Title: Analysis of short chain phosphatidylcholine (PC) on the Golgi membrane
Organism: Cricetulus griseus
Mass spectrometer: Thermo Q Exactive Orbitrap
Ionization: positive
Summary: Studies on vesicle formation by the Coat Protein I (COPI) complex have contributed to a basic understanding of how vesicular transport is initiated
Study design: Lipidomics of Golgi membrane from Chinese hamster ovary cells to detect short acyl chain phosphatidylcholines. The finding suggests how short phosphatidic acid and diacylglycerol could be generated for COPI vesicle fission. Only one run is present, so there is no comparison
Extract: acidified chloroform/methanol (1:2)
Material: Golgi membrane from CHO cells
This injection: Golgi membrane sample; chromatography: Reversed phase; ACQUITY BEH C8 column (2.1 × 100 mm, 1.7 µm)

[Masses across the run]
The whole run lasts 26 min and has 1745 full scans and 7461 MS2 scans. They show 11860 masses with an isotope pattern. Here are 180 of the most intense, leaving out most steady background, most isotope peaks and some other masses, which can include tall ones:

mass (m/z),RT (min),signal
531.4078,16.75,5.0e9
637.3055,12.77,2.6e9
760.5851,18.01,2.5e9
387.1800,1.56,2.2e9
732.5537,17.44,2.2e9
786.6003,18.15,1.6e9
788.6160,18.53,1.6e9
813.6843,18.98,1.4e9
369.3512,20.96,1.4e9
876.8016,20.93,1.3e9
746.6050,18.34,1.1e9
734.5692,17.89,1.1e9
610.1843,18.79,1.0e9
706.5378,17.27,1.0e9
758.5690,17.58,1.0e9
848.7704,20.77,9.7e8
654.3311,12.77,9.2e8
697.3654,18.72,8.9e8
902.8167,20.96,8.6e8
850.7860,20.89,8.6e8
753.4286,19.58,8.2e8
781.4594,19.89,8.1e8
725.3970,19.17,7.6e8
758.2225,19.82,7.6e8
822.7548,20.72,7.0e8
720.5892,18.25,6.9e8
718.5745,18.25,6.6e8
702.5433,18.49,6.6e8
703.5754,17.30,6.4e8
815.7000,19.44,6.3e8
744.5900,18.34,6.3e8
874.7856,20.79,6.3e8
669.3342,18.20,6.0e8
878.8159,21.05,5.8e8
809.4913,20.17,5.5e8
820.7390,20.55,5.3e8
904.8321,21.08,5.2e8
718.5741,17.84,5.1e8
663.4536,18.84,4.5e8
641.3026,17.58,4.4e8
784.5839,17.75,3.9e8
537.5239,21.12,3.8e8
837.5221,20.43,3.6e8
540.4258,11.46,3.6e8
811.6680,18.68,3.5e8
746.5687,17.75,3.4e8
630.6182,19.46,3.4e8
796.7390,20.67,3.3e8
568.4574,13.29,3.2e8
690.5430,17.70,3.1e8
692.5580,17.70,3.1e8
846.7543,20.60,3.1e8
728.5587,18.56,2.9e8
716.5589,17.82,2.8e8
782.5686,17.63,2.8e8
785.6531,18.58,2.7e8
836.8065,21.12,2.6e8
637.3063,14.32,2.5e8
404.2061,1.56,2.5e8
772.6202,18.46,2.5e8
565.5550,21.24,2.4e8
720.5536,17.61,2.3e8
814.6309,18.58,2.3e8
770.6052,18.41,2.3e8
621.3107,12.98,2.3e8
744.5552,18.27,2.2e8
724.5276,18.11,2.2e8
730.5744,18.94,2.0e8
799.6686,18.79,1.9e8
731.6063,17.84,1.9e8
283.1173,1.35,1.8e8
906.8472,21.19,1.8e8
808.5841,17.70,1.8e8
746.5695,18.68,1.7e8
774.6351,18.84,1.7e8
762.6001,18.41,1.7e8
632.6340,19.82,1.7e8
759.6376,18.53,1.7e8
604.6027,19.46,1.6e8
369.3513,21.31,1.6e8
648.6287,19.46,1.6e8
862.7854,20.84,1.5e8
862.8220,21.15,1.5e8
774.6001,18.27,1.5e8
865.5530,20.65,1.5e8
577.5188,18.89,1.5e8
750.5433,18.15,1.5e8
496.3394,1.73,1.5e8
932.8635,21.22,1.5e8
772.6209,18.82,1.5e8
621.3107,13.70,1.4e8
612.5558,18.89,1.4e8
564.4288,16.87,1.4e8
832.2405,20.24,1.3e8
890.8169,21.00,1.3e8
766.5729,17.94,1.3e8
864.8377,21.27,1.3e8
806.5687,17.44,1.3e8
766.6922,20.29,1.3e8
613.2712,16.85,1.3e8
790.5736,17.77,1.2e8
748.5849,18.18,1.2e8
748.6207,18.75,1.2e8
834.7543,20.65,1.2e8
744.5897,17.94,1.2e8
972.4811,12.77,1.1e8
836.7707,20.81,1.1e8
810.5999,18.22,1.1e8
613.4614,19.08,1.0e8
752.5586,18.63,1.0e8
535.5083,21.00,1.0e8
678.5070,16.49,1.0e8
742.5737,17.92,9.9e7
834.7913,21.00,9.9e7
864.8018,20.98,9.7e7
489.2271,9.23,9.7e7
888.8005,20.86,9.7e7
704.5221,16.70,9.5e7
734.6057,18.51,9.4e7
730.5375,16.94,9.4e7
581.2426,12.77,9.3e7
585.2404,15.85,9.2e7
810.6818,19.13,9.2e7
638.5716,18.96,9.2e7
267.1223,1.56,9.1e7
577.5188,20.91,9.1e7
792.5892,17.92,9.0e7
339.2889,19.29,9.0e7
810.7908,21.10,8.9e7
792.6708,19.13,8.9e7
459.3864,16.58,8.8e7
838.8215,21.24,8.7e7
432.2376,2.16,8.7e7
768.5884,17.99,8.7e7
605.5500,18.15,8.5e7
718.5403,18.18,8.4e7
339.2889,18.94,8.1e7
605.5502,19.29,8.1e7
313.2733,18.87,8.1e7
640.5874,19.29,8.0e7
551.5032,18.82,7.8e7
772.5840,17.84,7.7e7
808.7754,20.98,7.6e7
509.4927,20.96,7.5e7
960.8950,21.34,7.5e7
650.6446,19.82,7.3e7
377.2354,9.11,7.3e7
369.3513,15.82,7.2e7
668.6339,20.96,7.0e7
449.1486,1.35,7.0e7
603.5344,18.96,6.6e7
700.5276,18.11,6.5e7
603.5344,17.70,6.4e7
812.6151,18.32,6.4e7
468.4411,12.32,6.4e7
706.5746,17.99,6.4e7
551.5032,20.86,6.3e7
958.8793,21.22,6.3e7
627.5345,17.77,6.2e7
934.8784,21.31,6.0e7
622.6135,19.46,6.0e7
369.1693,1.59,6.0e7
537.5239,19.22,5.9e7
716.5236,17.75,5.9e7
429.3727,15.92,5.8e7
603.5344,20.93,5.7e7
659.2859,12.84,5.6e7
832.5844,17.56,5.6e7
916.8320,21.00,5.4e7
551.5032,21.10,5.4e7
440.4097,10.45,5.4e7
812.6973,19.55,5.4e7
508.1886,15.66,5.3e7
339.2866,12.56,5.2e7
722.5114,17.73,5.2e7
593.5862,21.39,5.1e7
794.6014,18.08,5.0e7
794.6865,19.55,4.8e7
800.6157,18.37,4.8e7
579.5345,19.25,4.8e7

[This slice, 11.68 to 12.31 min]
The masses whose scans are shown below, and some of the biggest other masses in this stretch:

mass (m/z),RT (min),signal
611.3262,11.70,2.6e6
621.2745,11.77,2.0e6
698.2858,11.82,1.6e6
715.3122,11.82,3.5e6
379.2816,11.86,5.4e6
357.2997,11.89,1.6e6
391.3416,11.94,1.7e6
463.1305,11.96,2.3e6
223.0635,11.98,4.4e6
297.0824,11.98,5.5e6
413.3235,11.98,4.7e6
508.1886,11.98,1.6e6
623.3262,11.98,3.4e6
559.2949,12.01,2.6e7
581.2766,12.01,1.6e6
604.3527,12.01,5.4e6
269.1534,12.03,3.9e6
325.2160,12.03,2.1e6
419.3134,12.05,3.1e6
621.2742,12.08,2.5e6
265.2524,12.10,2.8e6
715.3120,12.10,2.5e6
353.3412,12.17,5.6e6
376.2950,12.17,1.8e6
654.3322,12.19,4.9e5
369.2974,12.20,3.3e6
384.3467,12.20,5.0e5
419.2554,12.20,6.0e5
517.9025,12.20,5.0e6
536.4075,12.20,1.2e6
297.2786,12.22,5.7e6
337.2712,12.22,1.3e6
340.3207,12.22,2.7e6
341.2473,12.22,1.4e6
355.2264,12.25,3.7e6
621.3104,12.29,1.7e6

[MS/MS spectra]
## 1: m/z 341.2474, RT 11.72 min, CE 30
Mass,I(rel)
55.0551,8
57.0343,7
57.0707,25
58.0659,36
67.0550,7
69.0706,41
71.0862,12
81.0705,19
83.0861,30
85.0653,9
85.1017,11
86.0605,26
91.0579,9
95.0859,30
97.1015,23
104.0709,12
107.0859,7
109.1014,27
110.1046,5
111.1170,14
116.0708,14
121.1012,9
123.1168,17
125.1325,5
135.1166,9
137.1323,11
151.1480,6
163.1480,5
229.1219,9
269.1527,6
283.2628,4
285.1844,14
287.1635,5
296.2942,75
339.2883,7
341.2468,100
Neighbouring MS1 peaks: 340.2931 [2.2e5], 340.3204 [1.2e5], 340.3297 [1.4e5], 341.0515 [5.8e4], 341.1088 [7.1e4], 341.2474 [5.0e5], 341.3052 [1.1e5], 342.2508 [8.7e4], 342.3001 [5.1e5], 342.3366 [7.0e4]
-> The ion is C23H33O2+. This scan alone may not settle the call. Estimated probability 0.94.
Candidates for C23H32O2 [M+H]+, with the chance of each: 2,6-ditert-butyl-4-[2-(4-hydroxyphenyl)propan-2-yl]phenol, CC(C)(C)c1cc(C(C)(C)c2ccc(O)cc2)cc(C(C)(C)C)c1O 22% | CC(C)(C)c1cc(C(C)(C)c2ccc(O)c(C(C)(C)C)c2)ccc1O 9% | 2,2`-Methylenebis(6-tert-butyl-p-cresol), Cc1cc(Cc2cc(C)cc(C(C)(C)C)c2O)c(O)c(C(C)(C)C)c1 8% | other 61%
Annotated peaks: 341.2468 C23H33O2+ precursor | 285.1844 C19H25O2+ loss of C4H8 | 229.1219 C15H17O2+ | 163.1480 C12H19+ | 151.1480 C11H19+ | 137.1323 C10H17+ | 135.1166 C10H15+ | 125.1325 C9H17+ | 121.1012 C9H13+ | 111.1170 C8H15+ | 109.1014 C8H13+ | 107.0859 C8H11+ | 97.1015 C7H13+ | 95.0859 C7H11+ | 85.1017 C6H13+ | 85.0653 C5H9O+ | 83.0861 C6H11+ | 81.0705 C6H9+ | 71.0862 C5H11+ | 69.0706 C5H9+ | 67.0550 C5H7+ | 57.0707 C4H9+ | 57.0343 C3H5O+ | 55.0551 C4H7+

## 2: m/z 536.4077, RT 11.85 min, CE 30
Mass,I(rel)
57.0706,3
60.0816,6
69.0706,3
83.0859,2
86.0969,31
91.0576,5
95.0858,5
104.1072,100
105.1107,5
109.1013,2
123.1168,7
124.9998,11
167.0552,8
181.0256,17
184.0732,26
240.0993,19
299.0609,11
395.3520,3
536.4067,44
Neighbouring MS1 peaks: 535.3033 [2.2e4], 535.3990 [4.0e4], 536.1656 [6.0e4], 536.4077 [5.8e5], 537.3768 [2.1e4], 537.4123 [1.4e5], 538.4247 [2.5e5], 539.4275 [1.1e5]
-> Tentatively the lipid LPC O-20:1 (C28H58NO6P, [M+H]+). Estimated probability 0.55.
Annotated peaks: 536.4067 C28H59NO6P+ precursor | 240.0993 C8H19NO5P+ | 184.0732 C5H15NO4P+ | 181.0256 C5H10O5P+ | 124.9998 C2H6O4P+ | 104.1072 C5H14NO+ | 95.0858 C7H11+ | 86.0969 C5H12N+ | 60.0816 C3H10N+

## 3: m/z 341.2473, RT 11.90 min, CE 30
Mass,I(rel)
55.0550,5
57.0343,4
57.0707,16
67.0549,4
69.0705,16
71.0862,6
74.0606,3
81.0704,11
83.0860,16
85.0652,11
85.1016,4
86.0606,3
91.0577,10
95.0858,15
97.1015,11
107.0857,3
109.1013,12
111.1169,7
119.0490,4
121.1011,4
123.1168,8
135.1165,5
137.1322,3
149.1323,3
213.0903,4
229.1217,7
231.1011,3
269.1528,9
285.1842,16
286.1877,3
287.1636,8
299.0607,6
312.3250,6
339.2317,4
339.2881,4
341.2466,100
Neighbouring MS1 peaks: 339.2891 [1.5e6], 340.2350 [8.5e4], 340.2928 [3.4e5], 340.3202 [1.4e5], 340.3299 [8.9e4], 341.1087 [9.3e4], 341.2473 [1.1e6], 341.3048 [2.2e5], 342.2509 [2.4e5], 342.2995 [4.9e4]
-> The ion is C23H33O2+. Estimated probability 0.95.
Candidates for C23H32O2 [M+H]+, with the chance of each: 2,6-ditert-butyl-4-[2-(4-hydroxyphenyl)propan-2-yl]phenol, CC(C)(C)c1cc(C(C)(C)c2ccc(O)cc2)cc(C(C)(C)C)c1O 28% | CC(C)(C)c1cc(C(C)(C)c2ccc(O)c(C(C)(C)C)c2)ccc1O 11% | 2,2`-Methylenebis(6-tert-butyl-p-cresol), Cc1cc(Cc2cc(C)cc(C(C)(C)C)c2O)c(O)c(C(C)(C)C)c1 10% | other 51%
Annotated peaks: 341.2466 C23H33O2+ precursor | 149.1323 C11H17+ | 137.1322 C10H17+ | 135.1165 C10H15+ | 121.1011 C9H13+ | 119.0490 C8H7O+ | 111.1169 C8H15+ | 109.1013 C8H13+ | 107.0857 C8H11+ | 97.1015 C7H13+ | 95.0858 C7H11+ | 85.1016 C6H13+ | 85.0652 C5H9O+ | 83.0860 C6H11+ | 81.0704 C6H9+ | 71.0862 C5H11+ | 69.0705 C5H9+ | 67.0549 C5H7+ | 57.0707 C4H9+ | 57.0343 C3H5O+ | 55.0550 C4H7+

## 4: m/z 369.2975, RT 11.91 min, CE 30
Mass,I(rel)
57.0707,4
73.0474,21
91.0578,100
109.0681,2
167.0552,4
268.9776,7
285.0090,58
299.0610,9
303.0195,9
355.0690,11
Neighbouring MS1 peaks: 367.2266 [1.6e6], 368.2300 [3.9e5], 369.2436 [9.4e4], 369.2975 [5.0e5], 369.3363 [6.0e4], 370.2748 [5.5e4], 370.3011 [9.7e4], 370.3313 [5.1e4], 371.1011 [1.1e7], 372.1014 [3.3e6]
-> Reads as siloxane background ion. Estimated probability 0.95.

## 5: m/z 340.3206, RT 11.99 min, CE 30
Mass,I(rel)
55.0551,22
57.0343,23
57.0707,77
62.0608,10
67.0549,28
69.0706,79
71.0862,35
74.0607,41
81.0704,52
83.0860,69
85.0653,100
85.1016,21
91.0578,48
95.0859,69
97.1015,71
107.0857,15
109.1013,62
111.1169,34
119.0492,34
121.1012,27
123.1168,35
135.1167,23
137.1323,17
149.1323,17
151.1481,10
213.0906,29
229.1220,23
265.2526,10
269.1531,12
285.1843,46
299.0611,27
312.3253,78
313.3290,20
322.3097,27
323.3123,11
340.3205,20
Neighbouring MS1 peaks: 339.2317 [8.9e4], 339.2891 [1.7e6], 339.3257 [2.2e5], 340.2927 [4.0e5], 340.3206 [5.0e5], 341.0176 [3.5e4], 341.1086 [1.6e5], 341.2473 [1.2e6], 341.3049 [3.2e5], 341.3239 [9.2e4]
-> The ion is C21H42NO2+. Estimated probability 0.99.
Annotated peaks: 340.3205 C21H42NO2+ precursor | 265.2526 C18H33O+ loss of C3H9NO | 151.1481 C11H19+ | 149.1323 C11H17+ | 137.1323 C10H17+ | 135.1167 C10H15+ | 121.1012 C9H13+ | 111.1169 C8H15+ | 109.1013 C8H13+ | 107.0857 C8H11+ | 97.1015 C7H13+ | 95.0859 C7H11+ | 85.1016 C6H13+ | 85.0653 C5H9O+ | 83.0860 C6H11+ | 81.0704 C6H9+ | 74.0607 C3H8NO+ | 71.0862 C5H11+ | 69.0706 C5H9+ | 67.0549 C5H7+ | 62.0608 C2H8NO+ | 57.0707 C4H9+ | 57.0343 C3H5O+ | 55.0551 C4H7+

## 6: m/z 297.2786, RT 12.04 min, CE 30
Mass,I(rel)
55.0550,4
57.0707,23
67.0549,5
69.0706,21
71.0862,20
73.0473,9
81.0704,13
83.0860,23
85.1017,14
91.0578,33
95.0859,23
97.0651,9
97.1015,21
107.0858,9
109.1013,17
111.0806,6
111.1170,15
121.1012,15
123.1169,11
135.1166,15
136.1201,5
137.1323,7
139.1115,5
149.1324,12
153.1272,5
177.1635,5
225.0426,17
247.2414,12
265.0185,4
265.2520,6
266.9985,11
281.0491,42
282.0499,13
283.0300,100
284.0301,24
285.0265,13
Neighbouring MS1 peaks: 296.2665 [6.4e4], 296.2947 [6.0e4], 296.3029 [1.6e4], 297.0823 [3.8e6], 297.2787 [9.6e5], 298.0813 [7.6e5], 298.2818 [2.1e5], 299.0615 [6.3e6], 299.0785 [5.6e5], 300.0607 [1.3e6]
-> Ion formula probably C19H37O2+. The spectrum may be mixed.

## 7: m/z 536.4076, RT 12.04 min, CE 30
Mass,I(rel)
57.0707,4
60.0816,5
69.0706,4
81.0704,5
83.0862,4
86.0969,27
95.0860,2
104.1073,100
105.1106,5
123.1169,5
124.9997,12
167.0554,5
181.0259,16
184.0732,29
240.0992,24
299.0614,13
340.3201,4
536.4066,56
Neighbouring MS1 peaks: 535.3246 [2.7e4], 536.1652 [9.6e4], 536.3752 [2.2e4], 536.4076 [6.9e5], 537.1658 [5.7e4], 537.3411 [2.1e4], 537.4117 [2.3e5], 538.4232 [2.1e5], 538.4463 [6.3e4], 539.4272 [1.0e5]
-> C28H59NO6P+; most likely C28H58NO6P as [M+H]+. No structure assigned. Estimated probability 0.93. Likely class: Glycerophospholipids.
Annotated peaks: 536.4066 C28H59NO6P+ precursor | 240.0992 C8H19NO5P+ | 184.0732 C5H15NO4P+ | 181.0259 C5H10O5P+ | 124.9997 C2H6O4P+ | 104.1073 C5H14NO+ | 86.0969 C5H12N+ | 81.0704 C6H9+ | 60.0816 C3H10N+

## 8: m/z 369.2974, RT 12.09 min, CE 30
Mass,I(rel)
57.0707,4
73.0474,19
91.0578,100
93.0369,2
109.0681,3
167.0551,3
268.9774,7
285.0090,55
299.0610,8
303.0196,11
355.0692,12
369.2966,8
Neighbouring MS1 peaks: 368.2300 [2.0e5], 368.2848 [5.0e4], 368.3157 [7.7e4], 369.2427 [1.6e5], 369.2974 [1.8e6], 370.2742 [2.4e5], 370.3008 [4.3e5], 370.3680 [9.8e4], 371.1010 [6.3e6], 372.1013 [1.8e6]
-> Reads as siloxane background ion. Estimated probability 0.95.

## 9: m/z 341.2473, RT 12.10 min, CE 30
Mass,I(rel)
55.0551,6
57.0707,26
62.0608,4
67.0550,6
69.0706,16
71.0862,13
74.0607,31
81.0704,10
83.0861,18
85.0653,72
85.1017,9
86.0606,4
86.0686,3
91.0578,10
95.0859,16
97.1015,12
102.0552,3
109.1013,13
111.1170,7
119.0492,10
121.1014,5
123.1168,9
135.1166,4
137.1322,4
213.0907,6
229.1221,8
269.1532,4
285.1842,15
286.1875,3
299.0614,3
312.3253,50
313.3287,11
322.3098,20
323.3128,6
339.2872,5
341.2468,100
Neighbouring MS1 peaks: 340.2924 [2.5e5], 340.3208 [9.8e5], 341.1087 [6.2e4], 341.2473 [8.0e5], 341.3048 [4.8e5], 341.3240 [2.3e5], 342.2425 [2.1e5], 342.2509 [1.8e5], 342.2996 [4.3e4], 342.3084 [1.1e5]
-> C23H33O2+; most likely C23H32O2 as [M+H]+. No structure assigned. Estimated probability 0.77. The spectrum may be mixed.
Annotated peaks: 341.2468 C23H33O2+ precursor | 269.1532 C18H21O2+ loss of C5H12 | 229.1221 C15H17O2+ | 213.0907 C14H13O2+ | 137.1322 C10H17+ | 135.1166 C10H15+ | 121.1014 C9H13+ | 119.0492 C8H7O+ | 111.1170 C8H15+ | 109.1013 C8H13+ | 97.1015 C7H13+ | 95.0859 C7H11+ | 85.1017 C6H13+ | 85.0653 C5H9O+ | 83.0861 C6H11+ | 81.0704 C6H9+ | 71.0862 C5H11+ | 69.0706 C5H9+ | 67.0550 C5H7+ | 57.0707 C4H9+ | 55.0551 C4H7+

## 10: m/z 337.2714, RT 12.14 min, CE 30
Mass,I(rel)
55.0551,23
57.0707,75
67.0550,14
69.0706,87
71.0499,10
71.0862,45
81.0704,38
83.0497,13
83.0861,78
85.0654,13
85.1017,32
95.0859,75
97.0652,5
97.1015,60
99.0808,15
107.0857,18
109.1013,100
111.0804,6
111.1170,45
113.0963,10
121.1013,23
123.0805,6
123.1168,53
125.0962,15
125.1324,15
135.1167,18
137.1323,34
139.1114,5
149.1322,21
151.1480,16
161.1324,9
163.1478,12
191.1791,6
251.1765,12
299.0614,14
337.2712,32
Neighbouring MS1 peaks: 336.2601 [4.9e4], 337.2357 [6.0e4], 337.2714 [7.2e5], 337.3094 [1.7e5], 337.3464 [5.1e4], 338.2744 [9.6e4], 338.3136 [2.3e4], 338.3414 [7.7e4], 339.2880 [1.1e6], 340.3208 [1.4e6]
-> By mass alone: 137.1323 C10H17+, 135.1167 C10H15+, 125.1324 C9H17+, 125.0962 C8H13O+, 123.0805 C8H11O+, 121.1013 C9H13+, 113.0963 C7H13O+, 111.1170 C8H15+, 111.0804 C7H11O+, 109.1013 C8H13+, 107.0857 C8H11+, 99.0808 C6H11O+, 97.1015 C7H13+, 97.0652 C6H9O+, 95.0859 C7H11+, 85.1017 C6H13+, 85.0654 C5H9O+, 83.0861 C6H11+, 83.0497 C5H7O+, 81.0704 C6H9+, 71.0862 C5H11+, 71.0499 C4H7O+, 69.0706 C5H9+. Formula candidates: C19H38NaO3+, score 0.26. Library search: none.

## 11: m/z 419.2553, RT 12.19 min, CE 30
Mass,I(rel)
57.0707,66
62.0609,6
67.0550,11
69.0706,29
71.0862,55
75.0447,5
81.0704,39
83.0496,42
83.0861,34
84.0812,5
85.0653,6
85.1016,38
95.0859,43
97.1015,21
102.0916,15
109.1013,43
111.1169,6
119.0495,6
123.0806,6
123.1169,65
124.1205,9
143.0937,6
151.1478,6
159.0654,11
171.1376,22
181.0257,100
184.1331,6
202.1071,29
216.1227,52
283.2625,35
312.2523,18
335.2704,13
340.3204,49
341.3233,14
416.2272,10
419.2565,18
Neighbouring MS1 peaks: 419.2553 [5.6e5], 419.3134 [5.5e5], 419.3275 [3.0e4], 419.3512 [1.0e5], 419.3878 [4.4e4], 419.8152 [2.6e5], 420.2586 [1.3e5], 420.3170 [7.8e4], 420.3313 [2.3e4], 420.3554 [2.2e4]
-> By mass alone: 159.0654 C7H11O4+, 151.1478 C11H19+, 123.0806 C8H11O+, 111.1169 C8H15+, 109.1013 C8H13+, 102.0916 C5H12NO+, 97.1015 C7H13+, 95.0859 C7H11+, 85.1016 C6H13+, 85.0653 C5H9O+, 84.0812 C5H10N+, 83.0861 C6H11+, 83.0496 C5H7O+, 81.0704 C6H9+, 75.0447 C3H7O2+, 71.0862 C5H11+, 69.0706 C5H9+. No formula scored well. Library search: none. The spectrum may be mixed.

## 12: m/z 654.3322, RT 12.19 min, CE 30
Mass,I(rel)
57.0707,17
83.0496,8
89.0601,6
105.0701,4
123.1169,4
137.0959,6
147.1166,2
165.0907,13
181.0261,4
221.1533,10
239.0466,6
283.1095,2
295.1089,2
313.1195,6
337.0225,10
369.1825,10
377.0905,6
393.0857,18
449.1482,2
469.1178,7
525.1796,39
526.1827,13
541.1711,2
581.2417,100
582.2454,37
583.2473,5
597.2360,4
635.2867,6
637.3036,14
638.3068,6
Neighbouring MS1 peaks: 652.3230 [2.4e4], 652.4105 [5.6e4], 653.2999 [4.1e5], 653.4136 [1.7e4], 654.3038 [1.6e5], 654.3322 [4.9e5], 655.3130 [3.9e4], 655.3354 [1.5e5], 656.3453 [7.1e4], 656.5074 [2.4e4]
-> Ion formula probably C33H54NO8P2+. The call may need more than this one scan. Estimated probability 0.58.
Candidates for C33H50O8P2 [M+NH4]+, with the chance of each: CC(C)(C)c1ccc(OP2(=O)OCC3(CO2)COP(=O)(Oc2ccc(C(C)(C)C)cc2C(C)(C)C)OC3)c(C(C)(C)C)c1 30% | other 70%
Annotated peaks: 581.2417 C29H43O8P2+ loss of C4H11N | 525.1796 C25H35O8P2+ | 469.1178 C21H27O8P2+ | 393.0857 C15H23O8P2+ | 369.1825 C19H30O5P+ | 313.1195 C15H22O5P+ | 239.0466 C11H12O4P+ | 221.1533 C14H21O2+ | 165.0907 C10H13O2+ | 137.0959 C9H13O+ | 83.0496 C5H7O+ | 57.0707 C4H9+

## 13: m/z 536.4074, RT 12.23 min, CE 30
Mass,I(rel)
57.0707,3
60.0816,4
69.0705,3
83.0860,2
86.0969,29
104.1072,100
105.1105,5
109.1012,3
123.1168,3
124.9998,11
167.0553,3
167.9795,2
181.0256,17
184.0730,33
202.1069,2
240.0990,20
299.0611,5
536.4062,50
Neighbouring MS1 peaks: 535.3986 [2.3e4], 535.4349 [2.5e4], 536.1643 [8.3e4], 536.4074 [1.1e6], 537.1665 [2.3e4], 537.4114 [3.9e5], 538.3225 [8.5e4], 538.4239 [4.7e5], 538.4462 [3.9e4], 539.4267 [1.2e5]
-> C28H59NO6P+; most likely C28H58NO6P as [M+H]+. No structure assigned. Estimated probability 0.94.
Annotated peaks: 536.4062 C28H59NO6P+ precursor | 240.0990 C8H19NO5P+ | 184.0730 C5H15NO4P+ | 181.0256 C5H10O5P+ | 124.9998 C2H6O4P+ | 104.1072 C5H14NO+ | 86.0969 C5H12N+

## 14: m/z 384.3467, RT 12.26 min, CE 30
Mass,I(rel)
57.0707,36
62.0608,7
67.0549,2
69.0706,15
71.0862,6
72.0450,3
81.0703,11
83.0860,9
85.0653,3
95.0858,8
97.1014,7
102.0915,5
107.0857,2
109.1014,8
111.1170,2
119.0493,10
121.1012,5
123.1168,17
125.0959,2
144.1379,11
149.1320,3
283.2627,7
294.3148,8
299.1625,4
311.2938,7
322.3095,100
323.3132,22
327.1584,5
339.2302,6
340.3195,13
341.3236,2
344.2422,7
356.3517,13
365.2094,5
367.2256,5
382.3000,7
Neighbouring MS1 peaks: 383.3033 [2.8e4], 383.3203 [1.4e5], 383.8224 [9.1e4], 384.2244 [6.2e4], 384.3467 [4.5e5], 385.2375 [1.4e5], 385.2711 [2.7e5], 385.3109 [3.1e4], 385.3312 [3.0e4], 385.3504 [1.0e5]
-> C23H46NO3+; most likely C23H45NO3 as [M+H]+. No structure assigned.

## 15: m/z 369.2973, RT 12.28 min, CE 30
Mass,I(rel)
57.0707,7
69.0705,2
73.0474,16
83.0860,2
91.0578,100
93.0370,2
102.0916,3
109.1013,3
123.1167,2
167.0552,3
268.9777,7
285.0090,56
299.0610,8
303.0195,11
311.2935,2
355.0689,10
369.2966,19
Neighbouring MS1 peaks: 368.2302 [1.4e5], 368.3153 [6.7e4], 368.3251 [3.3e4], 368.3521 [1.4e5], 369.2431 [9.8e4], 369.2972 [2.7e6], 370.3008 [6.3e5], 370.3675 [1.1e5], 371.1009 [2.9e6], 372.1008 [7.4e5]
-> Reads as siloxane background ion. Estimated probability 0.95.

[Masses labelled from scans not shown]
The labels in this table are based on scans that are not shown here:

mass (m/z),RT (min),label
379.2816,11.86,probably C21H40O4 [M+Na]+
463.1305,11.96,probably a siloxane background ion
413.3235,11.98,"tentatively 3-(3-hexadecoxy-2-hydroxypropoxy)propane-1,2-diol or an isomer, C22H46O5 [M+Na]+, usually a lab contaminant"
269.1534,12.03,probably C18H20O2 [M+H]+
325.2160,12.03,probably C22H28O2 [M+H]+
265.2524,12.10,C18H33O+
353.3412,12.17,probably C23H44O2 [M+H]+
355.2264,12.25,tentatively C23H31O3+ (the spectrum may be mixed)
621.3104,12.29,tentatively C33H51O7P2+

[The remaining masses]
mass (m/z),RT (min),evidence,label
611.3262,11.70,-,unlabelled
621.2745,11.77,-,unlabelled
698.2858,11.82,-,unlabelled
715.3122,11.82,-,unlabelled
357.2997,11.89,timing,probably [M+H]+ of the molecule that gives 379.2816 (C21H40O4)
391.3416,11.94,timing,"probably [M+H]+ of the molecule that gives 413.3235 (C22H46O5), usually a lab contaminant"
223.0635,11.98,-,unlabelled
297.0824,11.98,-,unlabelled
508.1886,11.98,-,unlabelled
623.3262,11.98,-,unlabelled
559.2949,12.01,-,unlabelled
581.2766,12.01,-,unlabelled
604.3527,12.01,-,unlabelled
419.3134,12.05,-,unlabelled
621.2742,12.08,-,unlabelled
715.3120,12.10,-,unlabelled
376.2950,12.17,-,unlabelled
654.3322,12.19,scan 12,tentatively C33H54NO8P2+
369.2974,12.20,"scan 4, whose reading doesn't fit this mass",unlabelled
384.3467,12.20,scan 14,probably C23H45NO3 [M+H]+
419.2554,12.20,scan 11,unlabelled
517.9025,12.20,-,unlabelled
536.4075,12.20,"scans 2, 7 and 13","tentatively LPC O-20:1, C28H58NO6P [M+H]+"
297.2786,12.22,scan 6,tentatively C19H37O2+ (the spectrum may be mixed)
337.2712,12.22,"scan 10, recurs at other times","unlabelled (perhaps background, or a peak's tail)"
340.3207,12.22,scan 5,C21H42NO2+
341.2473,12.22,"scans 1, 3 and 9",probably C23H32O2 [M+H]+ (the spectrum may be mixed)

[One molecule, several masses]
- At 11.86 min, 2 masses probably come from one molecule, C21H40O4: 379.2816 [M+Na]+ and 357.2997 [M+H]+.
- At 11.98 min, 2 masses probably come from one molecule, tentatively 3-(3-hexadecoxy-2-hydroxypropoxy)propane-1,2-diol or an isomer (C22H46O5), usually a lab contaminant: 413.3235 [M+Na]+ and 391.3416 [M+H]+.